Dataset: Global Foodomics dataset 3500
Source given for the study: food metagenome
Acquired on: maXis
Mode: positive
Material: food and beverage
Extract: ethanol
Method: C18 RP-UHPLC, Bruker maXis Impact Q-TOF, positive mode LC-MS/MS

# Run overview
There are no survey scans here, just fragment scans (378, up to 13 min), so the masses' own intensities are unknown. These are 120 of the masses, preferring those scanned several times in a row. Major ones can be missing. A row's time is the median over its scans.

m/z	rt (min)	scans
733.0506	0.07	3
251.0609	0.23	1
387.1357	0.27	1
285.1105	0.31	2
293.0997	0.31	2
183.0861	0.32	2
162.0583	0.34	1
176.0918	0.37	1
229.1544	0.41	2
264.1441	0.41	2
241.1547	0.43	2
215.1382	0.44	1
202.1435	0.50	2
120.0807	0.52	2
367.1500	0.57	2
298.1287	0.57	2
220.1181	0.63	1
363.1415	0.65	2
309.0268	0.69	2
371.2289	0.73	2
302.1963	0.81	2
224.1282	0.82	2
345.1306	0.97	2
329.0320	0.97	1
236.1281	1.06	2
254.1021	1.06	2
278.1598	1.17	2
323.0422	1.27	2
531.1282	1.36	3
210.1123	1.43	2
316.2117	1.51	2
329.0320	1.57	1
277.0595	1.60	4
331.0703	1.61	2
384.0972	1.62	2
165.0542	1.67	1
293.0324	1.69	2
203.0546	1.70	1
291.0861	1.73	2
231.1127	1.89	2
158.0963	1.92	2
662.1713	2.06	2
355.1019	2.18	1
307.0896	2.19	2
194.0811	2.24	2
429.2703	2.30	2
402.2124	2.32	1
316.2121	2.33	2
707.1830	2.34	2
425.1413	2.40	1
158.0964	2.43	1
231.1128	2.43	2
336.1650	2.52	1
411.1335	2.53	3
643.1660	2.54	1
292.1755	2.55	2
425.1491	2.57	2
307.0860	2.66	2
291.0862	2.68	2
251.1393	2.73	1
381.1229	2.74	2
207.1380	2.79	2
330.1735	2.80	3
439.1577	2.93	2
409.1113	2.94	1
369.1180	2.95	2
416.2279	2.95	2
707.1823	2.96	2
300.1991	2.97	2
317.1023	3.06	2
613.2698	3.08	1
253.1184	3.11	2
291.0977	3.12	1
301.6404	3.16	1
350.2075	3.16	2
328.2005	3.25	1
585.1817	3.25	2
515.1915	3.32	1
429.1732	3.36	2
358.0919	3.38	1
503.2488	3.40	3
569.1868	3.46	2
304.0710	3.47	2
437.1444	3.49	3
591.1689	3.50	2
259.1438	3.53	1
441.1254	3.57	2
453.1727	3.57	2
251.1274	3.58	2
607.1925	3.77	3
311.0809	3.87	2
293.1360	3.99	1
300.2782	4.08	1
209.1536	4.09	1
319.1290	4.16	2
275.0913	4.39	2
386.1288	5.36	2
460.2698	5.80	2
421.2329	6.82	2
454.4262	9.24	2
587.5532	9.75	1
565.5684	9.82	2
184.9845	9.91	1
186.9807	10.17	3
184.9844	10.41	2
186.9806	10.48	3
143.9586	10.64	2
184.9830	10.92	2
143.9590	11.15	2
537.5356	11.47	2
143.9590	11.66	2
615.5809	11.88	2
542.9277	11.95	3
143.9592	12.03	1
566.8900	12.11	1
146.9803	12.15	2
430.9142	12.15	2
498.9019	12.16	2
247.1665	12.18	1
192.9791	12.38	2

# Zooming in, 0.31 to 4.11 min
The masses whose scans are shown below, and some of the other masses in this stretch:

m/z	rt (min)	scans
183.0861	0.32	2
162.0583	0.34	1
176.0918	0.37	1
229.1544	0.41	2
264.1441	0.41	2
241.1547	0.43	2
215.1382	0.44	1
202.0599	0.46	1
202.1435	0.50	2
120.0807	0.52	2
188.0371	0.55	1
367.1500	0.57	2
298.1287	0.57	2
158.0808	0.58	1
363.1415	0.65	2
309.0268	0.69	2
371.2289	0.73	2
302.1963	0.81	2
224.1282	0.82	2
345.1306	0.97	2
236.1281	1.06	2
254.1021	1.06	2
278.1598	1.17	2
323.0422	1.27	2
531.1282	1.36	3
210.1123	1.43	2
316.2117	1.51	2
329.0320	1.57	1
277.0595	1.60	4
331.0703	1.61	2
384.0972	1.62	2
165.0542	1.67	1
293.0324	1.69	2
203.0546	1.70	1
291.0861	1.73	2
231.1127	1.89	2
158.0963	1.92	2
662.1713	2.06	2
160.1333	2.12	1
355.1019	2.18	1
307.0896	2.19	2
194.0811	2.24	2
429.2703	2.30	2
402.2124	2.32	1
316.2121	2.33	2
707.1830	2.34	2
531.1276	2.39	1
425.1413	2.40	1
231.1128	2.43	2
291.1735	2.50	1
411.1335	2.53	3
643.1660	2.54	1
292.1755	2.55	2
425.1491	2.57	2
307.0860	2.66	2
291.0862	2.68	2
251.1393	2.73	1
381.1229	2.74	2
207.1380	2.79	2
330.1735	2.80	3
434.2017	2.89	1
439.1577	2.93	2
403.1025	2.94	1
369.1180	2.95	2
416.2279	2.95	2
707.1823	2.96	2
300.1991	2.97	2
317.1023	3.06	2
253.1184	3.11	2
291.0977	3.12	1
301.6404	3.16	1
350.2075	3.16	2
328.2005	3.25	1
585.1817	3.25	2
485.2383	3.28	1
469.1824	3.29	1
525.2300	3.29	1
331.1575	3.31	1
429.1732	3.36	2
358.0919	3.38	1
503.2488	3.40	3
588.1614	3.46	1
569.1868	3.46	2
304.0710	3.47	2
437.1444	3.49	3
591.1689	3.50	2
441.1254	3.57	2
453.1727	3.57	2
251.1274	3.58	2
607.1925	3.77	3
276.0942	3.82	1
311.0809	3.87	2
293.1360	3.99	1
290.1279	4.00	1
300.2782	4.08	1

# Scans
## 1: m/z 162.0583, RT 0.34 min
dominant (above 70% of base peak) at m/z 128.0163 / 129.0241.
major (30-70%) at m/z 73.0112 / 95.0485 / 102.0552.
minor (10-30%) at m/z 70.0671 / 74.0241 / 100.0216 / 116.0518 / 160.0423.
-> Peaks explained: 128.0163 C5H6NOS+, 116.0518 C5H10NS+, 102.0552 C4H8NO2+, 100.0216 C4H6NS+, 95.0485 C6H7O+, 73.0112 C3H5S+. Composition C6H12NO2S+; not identified further. Class: Carboxylic acids and derivatives.
Ranked candidates for C6H11NO2S [M+H]+: 2-methyl-1,3-thiazinane-4-carboxylic acid, CC1NC(C(=O)O)CCS1: 8%; 2-(ethenylamino)-4-sulfanylbutanoic acid, C=CNC(CCS)C(=O)O: 3%; 2-amino-4-ethenylsulfanylbutanoic acid, C=CSCCC(N)C(=O)O: 3%; not listed: 86%

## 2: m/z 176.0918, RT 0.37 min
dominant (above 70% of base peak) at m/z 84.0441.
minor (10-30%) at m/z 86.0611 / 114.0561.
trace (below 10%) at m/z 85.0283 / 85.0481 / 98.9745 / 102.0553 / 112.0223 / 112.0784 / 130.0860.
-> Assigned ions: 130.0860 C6H12NO2+, 85.0283 C4H5O2+, 84.0441 C4H6NO+. C7H14NO4+; most likely C7H13NO4 as [M+H]+. No structure assigned. Class: Carboxylic acids and derivatives.
Ranked candidates for C7H13NO4 [M+H]+: Poly(gamma-ethyl L-glutamate), CCOC(=O)CCC(N)C(=O)O: 39%; dimethyl 2-aminopentanedioate, COC(=O)CCC(N)C(=O)OC: 4%; not listed: 57%

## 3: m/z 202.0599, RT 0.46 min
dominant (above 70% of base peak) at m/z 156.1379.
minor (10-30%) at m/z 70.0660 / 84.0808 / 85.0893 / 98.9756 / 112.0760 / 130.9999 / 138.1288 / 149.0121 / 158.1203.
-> Unassigned.

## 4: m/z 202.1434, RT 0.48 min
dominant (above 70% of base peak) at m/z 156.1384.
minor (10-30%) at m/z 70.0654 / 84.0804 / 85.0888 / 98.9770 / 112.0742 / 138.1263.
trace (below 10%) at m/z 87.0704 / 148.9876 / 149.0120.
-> Composition C10H20NO3+; not identified further. Class: Carboxylic acids and derivatives.

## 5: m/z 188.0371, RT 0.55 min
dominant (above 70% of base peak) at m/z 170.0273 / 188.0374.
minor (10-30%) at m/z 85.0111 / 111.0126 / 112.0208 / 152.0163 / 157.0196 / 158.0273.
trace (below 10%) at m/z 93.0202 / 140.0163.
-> C7H10NO3S+; most likely C7H9NO3S as [M+H]+. No structure assigned.
Ranked candidates for C7H9NO3S [M+H]+: 5-(2-hydroxyethyl)-4-methyl-1,3-thiazole-2-carboxylic acid, Cc1nc(C(=O)O)sc1CCO: 18%; Nc1sc(CCO)cc1C(=O)O (in silico): 3%; not listed: 79%

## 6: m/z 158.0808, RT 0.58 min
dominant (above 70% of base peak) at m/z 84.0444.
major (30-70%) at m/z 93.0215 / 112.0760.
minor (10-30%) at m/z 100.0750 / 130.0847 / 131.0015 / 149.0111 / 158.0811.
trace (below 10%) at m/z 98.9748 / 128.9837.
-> Peaks explained: 112.0760 C6H10NO+, 100.0750 C5H10NO+, 84.0444 C4H6NO+. C7H12NO3+; most likely C7H11NO3 as [M+H]+. No structure assigned.

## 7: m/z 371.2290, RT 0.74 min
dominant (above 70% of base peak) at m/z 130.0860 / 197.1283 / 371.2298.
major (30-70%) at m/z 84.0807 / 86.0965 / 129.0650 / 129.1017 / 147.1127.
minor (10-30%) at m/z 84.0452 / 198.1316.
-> Peaks explained: 197.1283 C10H17N2O2+, 130.0860 C6H12NO2+. Composition C17H31N4O5+; not identified further. Class: Polypeptides.
Ranked candidates: Pyroglutamylisoleucyllysine, CCC(C)C(NC(=O)C1CCC(=O)N1)C(=O)NC(CCCCN)C(=O)O as [M+H]+: 21%; PyroGlu-Leu-Lys, CC(C)CC(NC(=O)C1CCC(=O)N1)C(=O)NC(CCCCN)C(=O)O as [M+H]+: 7%; glutamylisoleucyllysine, CCC(C)C(NC(=O)C(N)CCC(=O)O)C(=O)NC(CCCCN)C(=O)O as [M+H-H2O]+: 4%; glutamylleucyllysine, CC(C)CC(NC(=O)C(N)CCC(=O)O)C(=O)NC(CCCCN)C(=O)O as [M+H-H2O]+: 4%; not listed: 64%

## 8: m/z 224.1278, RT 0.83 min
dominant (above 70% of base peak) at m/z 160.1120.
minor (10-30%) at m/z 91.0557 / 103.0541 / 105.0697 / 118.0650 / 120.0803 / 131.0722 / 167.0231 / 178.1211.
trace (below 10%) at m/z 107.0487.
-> Composition C12H18NO3+; not identified further. Class: Carboxylic acids and derivatives.

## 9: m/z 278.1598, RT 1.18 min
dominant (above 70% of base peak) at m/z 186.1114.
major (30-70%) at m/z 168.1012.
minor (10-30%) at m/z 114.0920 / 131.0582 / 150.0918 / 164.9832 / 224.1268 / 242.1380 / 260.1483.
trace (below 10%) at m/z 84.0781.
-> Assigned product ions: 242.1380 C12H20NO4+, 186.1114 C9H16NO3+, 168.1012 C9H14NO2+, 150.0918 C9H12NO+. C12H24NO6+; most likely C12H23NO6 as [M+H]+. No structure assigned.

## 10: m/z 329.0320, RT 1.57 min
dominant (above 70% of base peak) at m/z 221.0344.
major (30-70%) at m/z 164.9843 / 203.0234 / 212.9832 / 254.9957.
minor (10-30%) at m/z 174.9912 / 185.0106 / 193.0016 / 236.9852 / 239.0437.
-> Likely metal adduct ion.

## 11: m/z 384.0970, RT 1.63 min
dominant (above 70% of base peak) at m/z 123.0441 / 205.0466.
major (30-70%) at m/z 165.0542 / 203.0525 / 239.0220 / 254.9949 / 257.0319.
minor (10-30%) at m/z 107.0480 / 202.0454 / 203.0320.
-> Low-mass fragments fit 123.0441 C7H7O2+.

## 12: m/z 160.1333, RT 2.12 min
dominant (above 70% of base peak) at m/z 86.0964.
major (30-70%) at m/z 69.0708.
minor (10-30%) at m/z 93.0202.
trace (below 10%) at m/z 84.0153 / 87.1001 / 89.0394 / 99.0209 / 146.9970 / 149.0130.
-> Composition C8H18NO2+; not identified further.

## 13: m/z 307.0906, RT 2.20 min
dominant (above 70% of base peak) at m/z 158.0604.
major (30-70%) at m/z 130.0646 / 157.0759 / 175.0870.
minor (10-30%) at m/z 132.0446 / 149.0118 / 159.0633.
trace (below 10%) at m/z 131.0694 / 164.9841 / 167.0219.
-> Low-mass fragments fit 157.0759 C10H9N2+, 130.0646 C9H8N+.

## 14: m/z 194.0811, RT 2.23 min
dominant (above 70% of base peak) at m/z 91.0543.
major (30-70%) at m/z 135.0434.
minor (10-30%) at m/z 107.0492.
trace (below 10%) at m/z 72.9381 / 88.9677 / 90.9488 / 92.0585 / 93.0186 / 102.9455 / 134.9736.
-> Composition C10H12NO3+; not identified further.

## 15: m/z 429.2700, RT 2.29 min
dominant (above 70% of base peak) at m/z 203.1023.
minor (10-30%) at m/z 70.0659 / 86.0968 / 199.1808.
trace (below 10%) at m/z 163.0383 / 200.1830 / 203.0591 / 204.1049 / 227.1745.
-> Fragments: 203.1023 C8H15N2O4+, 199.1808 C11H23N2O+, 86.0968 C5H12N+, 70.0659 C4H8N+. C20H37N4O6+; most likely C20H36N4O6 as [M+H]+. No structure assigned.

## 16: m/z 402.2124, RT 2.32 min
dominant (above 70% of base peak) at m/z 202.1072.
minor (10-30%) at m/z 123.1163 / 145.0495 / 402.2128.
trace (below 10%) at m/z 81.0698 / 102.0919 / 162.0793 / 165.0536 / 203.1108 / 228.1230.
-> Assigned product ions: 202.1072 C9H16NO4+, 145.0495 C6H9O4+, 123.1163 C9H15+. C19H32NO8+; most likely C19H31NO8 as [M+H]+. No structure assigned.
Ranked candidates for C19H31NO8 [M+H]+: CC1(C)CC(OC(=O)CCC(=O)O)CC(C)(C)N1CCOC(=O)CCC(=O)O (in silico): 22%; not listed: 78%

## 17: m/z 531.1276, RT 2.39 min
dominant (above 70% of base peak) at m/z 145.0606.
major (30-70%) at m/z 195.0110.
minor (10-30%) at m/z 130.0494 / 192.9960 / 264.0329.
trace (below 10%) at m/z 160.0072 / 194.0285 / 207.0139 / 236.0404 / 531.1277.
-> Low-mass fragments fit 145.0606 C5H9N2O3+, 130.0494 C5H8NO3+.

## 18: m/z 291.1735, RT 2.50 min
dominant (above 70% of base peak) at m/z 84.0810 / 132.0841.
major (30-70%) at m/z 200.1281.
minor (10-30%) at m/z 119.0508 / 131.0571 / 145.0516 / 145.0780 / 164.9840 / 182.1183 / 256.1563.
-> C13H27N2O3S+; most likely C13H26N2O3S as [M+H]+. No structure assigned. Class: Carboxylic acids and derivatives.

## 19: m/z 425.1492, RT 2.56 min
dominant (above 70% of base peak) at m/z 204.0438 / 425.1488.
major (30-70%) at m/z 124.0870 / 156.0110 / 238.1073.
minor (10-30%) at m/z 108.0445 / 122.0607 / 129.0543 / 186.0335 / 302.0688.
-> Peaks explained: 302.0688 C12H16NO6S+, 238.1073 C12H16NO4+, 156.0110 C6H6NO2S+, 129.0543 C6H9O3+, 124.0870 C6H10N3+, 108.0445 C6H6NO+. C18H25N4O6S+; most likely C18H24N4O6S as [M+H]+. No structure assigned. Class: Benzene and substituted derivatives.
Ranked candidates for C18H24N4O6S [M+H]+: Cc1cc(C)nc(NS(=O)(=O)c2ccc(NC3OC(C)C(O)C(O)C3O)cc2)n1 (in silico): 22%; not listed: 78%

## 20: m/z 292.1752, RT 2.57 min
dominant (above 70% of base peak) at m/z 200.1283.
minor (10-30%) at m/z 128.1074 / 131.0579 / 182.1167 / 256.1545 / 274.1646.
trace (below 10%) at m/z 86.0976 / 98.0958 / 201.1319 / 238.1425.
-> C13H26NO6+; most likely C13H25NO6 as [M+H]+. No structure assigned.

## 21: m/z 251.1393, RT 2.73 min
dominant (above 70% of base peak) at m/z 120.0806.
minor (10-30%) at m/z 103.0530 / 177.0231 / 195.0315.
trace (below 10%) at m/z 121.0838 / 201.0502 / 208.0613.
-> C13H19N2O3+; most likely C13H18N2O3 as [M+H]+. No structure assigned. Class: Carboxylic acids and derivatives.

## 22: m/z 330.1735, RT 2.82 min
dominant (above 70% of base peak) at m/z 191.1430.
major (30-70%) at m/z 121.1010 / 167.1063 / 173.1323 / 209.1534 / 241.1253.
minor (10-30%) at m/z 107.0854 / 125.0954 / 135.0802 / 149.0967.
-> Assigned ions: 241.1253 C13H21O2S+, 191.1430 C13H19O+, 167.1063 C10H15O2+, 121.1010 C9H13+. Composition C16H28NO4S+; not identified further.

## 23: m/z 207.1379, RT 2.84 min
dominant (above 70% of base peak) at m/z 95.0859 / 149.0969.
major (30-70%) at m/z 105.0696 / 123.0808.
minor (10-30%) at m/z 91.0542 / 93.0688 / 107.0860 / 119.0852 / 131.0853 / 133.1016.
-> Composition C13H19O2+; not identified further.

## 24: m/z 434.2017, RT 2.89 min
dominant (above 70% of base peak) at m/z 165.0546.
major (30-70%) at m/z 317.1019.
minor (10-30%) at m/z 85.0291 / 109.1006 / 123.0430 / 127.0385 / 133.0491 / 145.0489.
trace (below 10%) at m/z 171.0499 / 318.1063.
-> C19H32NO10+; most likely C19H28O10 as [M+NH4]+. No structure assigned.

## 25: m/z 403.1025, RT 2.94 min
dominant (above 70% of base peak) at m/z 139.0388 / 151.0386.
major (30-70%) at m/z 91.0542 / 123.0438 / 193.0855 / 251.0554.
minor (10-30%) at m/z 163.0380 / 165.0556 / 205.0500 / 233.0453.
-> Assigned ions: 151.0386 C8H7O3+, 139.0388 C7H7O3+. C20H19O9+; most likely C20H18O9 as [M+H]+. No structure assigned.
Ranked candidates for C20H18O9 [M+H]+: O=C1COC(Cc2c(O)cc(O)c3c2OC(c2ccc(O)c(O)c2)C(O)C3)=C1O: 43%; O=C1COC(Cc2c(O)cc3c(c2O)CC(O)C(c2ccc(O)c(O)c2)O3)=C1O: 18%; not listed: 39%

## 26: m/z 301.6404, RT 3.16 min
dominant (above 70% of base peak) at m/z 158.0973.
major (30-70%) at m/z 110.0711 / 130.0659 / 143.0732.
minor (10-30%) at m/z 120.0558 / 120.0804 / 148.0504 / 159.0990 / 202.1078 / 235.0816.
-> No annotation.

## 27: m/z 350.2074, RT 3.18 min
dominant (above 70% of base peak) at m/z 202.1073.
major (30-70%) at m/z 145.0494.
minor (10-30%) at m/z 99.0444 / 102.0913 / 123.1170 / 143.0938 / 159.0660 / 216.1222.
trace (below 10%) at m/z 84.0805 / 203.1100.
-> Formula candidates: C18H28N3O4+ 0.58. The first would be C18H27N3O4 as [M+H]+. Low-mass fragments fit 145.0494 C6H9O4+, 123.1170 C9H15+, 102.0913 C5H12NO+, 99.0444 C5H7O2+.

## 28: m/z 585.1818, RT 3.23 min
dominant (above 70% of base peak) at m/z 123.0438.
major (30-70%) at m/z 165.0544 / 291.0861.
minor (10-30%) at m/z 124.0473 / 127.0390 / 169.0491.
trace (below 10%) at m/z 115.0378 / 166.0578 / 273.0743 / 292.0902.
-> Peaks explained: 291.0861 C15H15O6+, 169.0491 C8H9O4+, 165.0544 C9H9O3+, 127.0390 C6H7O3+, 123.0438 C7H7O2+, 115.0378 C5H7O3+. Tentatively 3-hydroxyphloretin 2'-O-xylosylglucoside, O=C(CCc1ccc(O)c(O)c1)c1c(O)cc(O)cc1OC1OC(COC2OCC(O)C(O)C2O)C(O)C(O)C1O or a related isomer (C26H32O15, [M+H]+). Class: Flavonoids.

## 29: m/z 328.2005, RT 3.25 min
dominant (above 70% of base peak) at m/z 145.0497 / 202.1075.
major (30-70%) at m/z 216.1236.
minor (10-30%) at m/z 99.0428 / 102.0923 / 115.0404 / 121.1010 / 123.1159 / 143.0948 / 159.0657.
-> Low-mass fragments fit 121.1010 C9H13+.

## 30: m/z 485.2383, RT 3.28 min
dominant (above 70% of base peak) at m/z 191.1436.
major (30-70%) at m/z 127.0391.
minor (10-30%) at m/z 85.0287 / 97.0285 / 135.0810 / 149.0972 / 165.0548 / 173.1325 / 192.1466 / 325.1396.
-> Composition C24H37O10+; not identified further. A better scan would help confirm this.

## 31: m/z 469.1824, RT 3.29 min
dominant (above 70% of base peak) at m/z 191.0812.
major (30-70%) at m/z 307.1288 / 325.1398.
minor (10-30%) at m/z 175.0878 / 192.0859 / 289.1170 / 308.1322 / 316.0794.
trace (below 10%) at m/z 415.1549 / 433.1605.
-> Peaks explained: 307.1288 C15H19N2O5+, 191.0812 C10H11N2O2+. Ion formula probably C21H29N2O10+.

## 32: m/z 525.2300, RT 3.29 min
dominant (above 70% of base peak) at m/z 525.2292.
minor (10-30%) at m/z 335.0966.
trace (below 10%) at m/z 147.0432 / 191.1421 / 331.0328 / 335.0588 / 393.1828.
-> C24H38NaO11+; most likely C24H38O11 as [M+Na]+. No structure assigned. A better scan would help confirm this.
Ranked candidates for C24H38O11 [M+Na]+: CC1=C(C=CC(C)OC2OC(COC3OCC(O)C(O)C3O)C(O)C(O)C2O)C(C)(C)CC(=O)C1: 12%; CC(=O)C=CC1=C(C)CC(OC2OC(COC3OCC(O)(CO)C3O)C(O)C(O)C2O)CC1(C)C: 4%; CC(=O)C=CC1=C(C)C(OC2OC(COC3OC(CO)C(O)C3O)C(O)C(O)C2O)CCC1(C)C: 3%; not listed: 81%

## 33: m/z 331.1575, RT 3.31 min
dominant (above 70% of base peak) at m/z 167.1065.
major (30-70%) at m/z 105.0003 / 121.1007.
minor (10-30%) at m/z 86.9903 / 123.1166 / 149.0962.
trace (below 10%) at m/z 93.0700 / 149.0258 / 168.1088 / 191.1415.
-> Formula candidates: C16H27O5S+ 0.36. Low-mass fragments fit 149.0962 C10H13O+, 123.1166 C9H15+, 121.1007 C9H13+, 93.0700 C7H9+.

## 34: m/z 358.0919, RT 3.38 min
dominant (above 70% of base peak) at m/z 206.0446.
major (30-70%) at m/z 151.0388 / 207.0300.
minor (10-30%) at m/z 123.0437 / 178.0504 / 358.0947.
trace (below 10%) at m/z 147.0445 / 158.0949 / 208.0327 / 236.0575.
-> Low-mass fragments fit 123.0437 C7H7O2+.

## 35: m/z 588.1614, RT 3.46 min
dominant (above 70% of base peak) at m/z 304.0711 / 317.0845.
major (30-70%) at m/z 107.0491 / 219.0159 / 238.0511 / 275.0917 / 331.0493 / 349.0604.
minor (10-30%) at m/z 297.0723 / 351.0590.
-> Low-mass fragments fit 107.0491 C7H7O+.

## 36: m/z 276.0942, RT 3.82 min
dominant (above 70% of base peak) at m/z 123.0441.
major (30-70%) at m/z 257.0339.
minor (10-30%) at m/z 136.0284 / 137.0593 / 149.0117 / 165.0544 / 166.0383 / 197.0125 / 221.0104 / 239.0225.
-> Reads as calcium adduct ion (CaC10H22NO3S+).

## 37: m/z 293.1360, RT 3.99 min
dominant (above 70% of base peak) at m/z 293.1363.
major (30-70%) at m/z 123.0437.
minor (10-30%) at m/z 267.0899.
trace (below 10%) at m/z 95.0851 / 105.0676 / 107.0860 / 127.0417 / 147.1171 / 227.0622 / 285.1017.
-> Composition C14H22NaO5+; not identified further. This ion alone may not settle the call.

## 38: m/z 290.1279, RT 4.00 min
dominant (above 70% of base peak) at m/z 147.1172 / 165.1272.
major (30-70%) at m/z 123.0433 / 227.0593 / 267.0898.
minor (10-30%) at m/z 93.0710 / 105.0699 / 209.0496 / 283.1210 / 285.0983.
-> Low-mass fragments fit 147.1172 C11H15+, 105.0699 C8H9+.

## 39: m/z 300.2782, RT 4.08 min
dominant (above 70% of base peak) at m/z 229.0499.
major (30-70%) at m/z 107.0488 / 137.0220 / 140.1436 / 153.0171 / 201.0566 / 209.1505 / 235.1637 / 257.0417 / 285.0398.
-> No confident match or formula.

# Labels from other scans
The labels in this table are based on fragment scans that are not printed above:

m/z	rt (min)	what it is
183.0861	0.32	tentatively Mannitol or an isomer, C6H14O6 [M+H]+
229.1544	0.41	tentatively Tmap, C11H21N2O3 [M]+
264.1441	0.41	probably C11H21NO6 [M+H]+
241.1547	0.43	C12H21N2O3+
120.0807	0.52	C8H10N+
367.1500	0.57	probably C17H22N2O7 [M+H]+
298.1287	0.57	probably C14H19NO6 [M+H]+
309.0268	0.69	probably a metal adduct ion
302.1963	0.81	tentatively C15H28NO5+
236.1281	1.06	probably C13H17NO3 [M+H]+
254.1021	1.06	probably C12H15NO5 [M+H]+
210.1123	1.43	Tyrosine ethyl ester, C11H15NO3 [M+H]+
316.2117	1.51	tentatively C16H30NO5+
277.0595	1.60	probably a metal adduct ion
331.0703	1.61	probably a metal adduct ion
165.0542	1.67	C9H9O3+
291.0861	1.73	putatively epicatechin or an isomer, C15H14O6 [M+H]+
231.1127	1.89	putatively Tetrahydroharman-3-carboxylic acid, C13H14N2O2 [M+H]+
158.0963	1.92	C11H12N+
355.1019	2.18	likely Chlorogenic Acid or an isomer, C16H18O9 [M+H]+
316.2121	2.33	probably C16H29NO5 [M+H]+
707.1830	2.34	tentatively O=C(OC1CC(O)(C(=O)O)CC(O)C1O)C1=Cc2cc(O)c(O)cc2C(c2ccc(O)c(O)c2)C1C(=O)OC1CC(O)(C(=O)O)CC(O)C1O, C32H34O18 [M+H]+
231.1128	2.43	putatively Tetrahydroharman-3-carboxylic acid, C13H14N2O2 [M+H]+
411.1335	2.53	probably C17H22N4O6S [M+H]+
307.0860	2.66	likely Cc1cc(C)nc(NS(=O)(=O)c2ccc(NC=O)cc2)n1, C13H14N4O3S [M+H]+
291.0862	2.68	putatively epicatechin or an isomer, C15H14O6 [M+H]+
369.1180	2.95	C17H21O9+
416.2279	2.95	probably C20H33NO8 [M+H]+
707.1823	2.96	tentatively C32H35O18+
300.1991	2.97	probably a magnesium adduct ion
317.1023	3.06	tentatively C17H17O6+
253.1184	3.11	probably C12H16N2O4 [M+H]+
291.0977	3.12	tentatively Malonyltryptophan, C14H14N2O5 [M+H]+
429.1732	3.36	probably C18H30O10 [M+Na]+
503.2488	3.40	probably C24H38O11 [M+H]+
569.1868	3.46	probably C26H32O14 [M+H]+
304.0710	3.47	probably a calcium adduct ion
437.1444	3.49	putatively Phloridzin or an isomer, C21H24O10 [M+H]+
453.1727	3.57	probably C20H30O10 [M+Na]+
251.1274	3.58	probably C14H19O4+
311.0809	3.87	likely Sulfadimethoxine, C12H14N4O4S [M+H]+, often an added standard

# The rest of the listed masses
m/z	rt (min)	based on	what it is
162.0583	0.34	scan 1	C6H12NO2S+
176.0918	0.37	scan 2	probably C7H13NO4 [M+H]+
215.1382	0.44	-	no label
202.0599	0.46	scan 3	no label
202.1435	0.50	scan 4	C10H20NO3+
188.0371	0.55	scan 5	probably C7H9NO3S [M+H]+
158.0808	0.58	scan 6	probably C7H11NO3 [M+H]+
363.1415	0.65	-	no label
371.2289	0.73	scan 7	C17H31N4O5+
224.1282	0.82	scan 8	C12H18NO3+
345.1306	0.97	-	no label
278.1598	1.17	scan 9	probably C12H23NO6 [M+H]+
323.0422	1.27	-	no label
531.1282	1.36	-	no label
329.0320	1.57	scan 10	probably a metal adduct ion
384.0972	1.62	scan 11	no label
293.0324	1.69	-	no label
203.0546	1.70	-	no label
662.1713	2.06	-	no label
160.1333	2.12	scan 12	C8H18NO2+
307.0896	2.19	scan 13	no label
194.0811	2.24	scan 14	C10H12NO3+
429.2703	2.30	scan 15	probably C20H36N4O6 [M+H]+
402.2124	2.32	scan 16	probably C19H31NO8 [M+H]+
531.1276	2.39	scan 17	no label
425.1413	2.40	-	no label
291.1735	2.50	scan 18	probably C13H26N2O3S [M+H]+
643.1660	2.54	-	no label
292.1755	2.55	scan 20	probably C13H25NO6 [M+H]+
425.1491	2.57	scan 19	probably C18H24N4O6S [M+H]+
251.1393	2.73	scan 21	probably C13H18N2O3 [M+H]+
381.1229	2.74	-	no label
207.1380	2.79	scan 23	C13H19O2+
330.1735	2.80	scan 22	C16H28NO4S+
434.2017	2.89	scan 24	probably C19H28O10 [M+NH4]+
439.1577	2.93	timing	probably [M+Na]+ of the molecule that gives 434.2017 (C19H28O10)
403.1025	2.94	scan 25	probably C20H18O9 [M+H]+
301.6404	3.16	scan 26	no label
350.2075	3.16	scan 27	no label
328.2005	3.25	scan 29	no label
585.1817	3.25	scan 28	tentatively 3-hydroxyphloretin 2'-O-xylosylglucoside or an isomer, C26H32O15 [M+H]+
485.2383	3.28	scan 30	probably C24H37O10+
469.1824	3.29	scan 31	tentatively C21H29N2O10+
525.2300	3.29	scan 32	probably C24H38O11 [M+Na]+
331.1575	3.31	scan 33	no label
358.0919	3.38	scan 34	no label
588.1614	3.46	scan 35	no label
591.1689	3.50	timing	probably [M+Na]+ of the molecule that gives 569.1868 (C26H32O14)
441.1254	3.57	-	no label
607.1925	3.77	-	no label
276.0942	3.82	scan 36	probably a calcium adduct ion
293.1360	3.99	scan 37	probably C14H22NaO5+
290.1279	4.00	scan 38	no label
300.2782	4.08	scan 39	no label

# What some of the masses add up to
- At 2.89 min, 2 masses probably come from one molecule, C19H28O10: 434.2017 [M+NH4]+ and 439.1577 [M+Na]+.
- At 3.46 min, 2 masses probably come from one molecule, C26H32O14: 569.1868 [M+H]+ and 591.1689 [M+Na]+.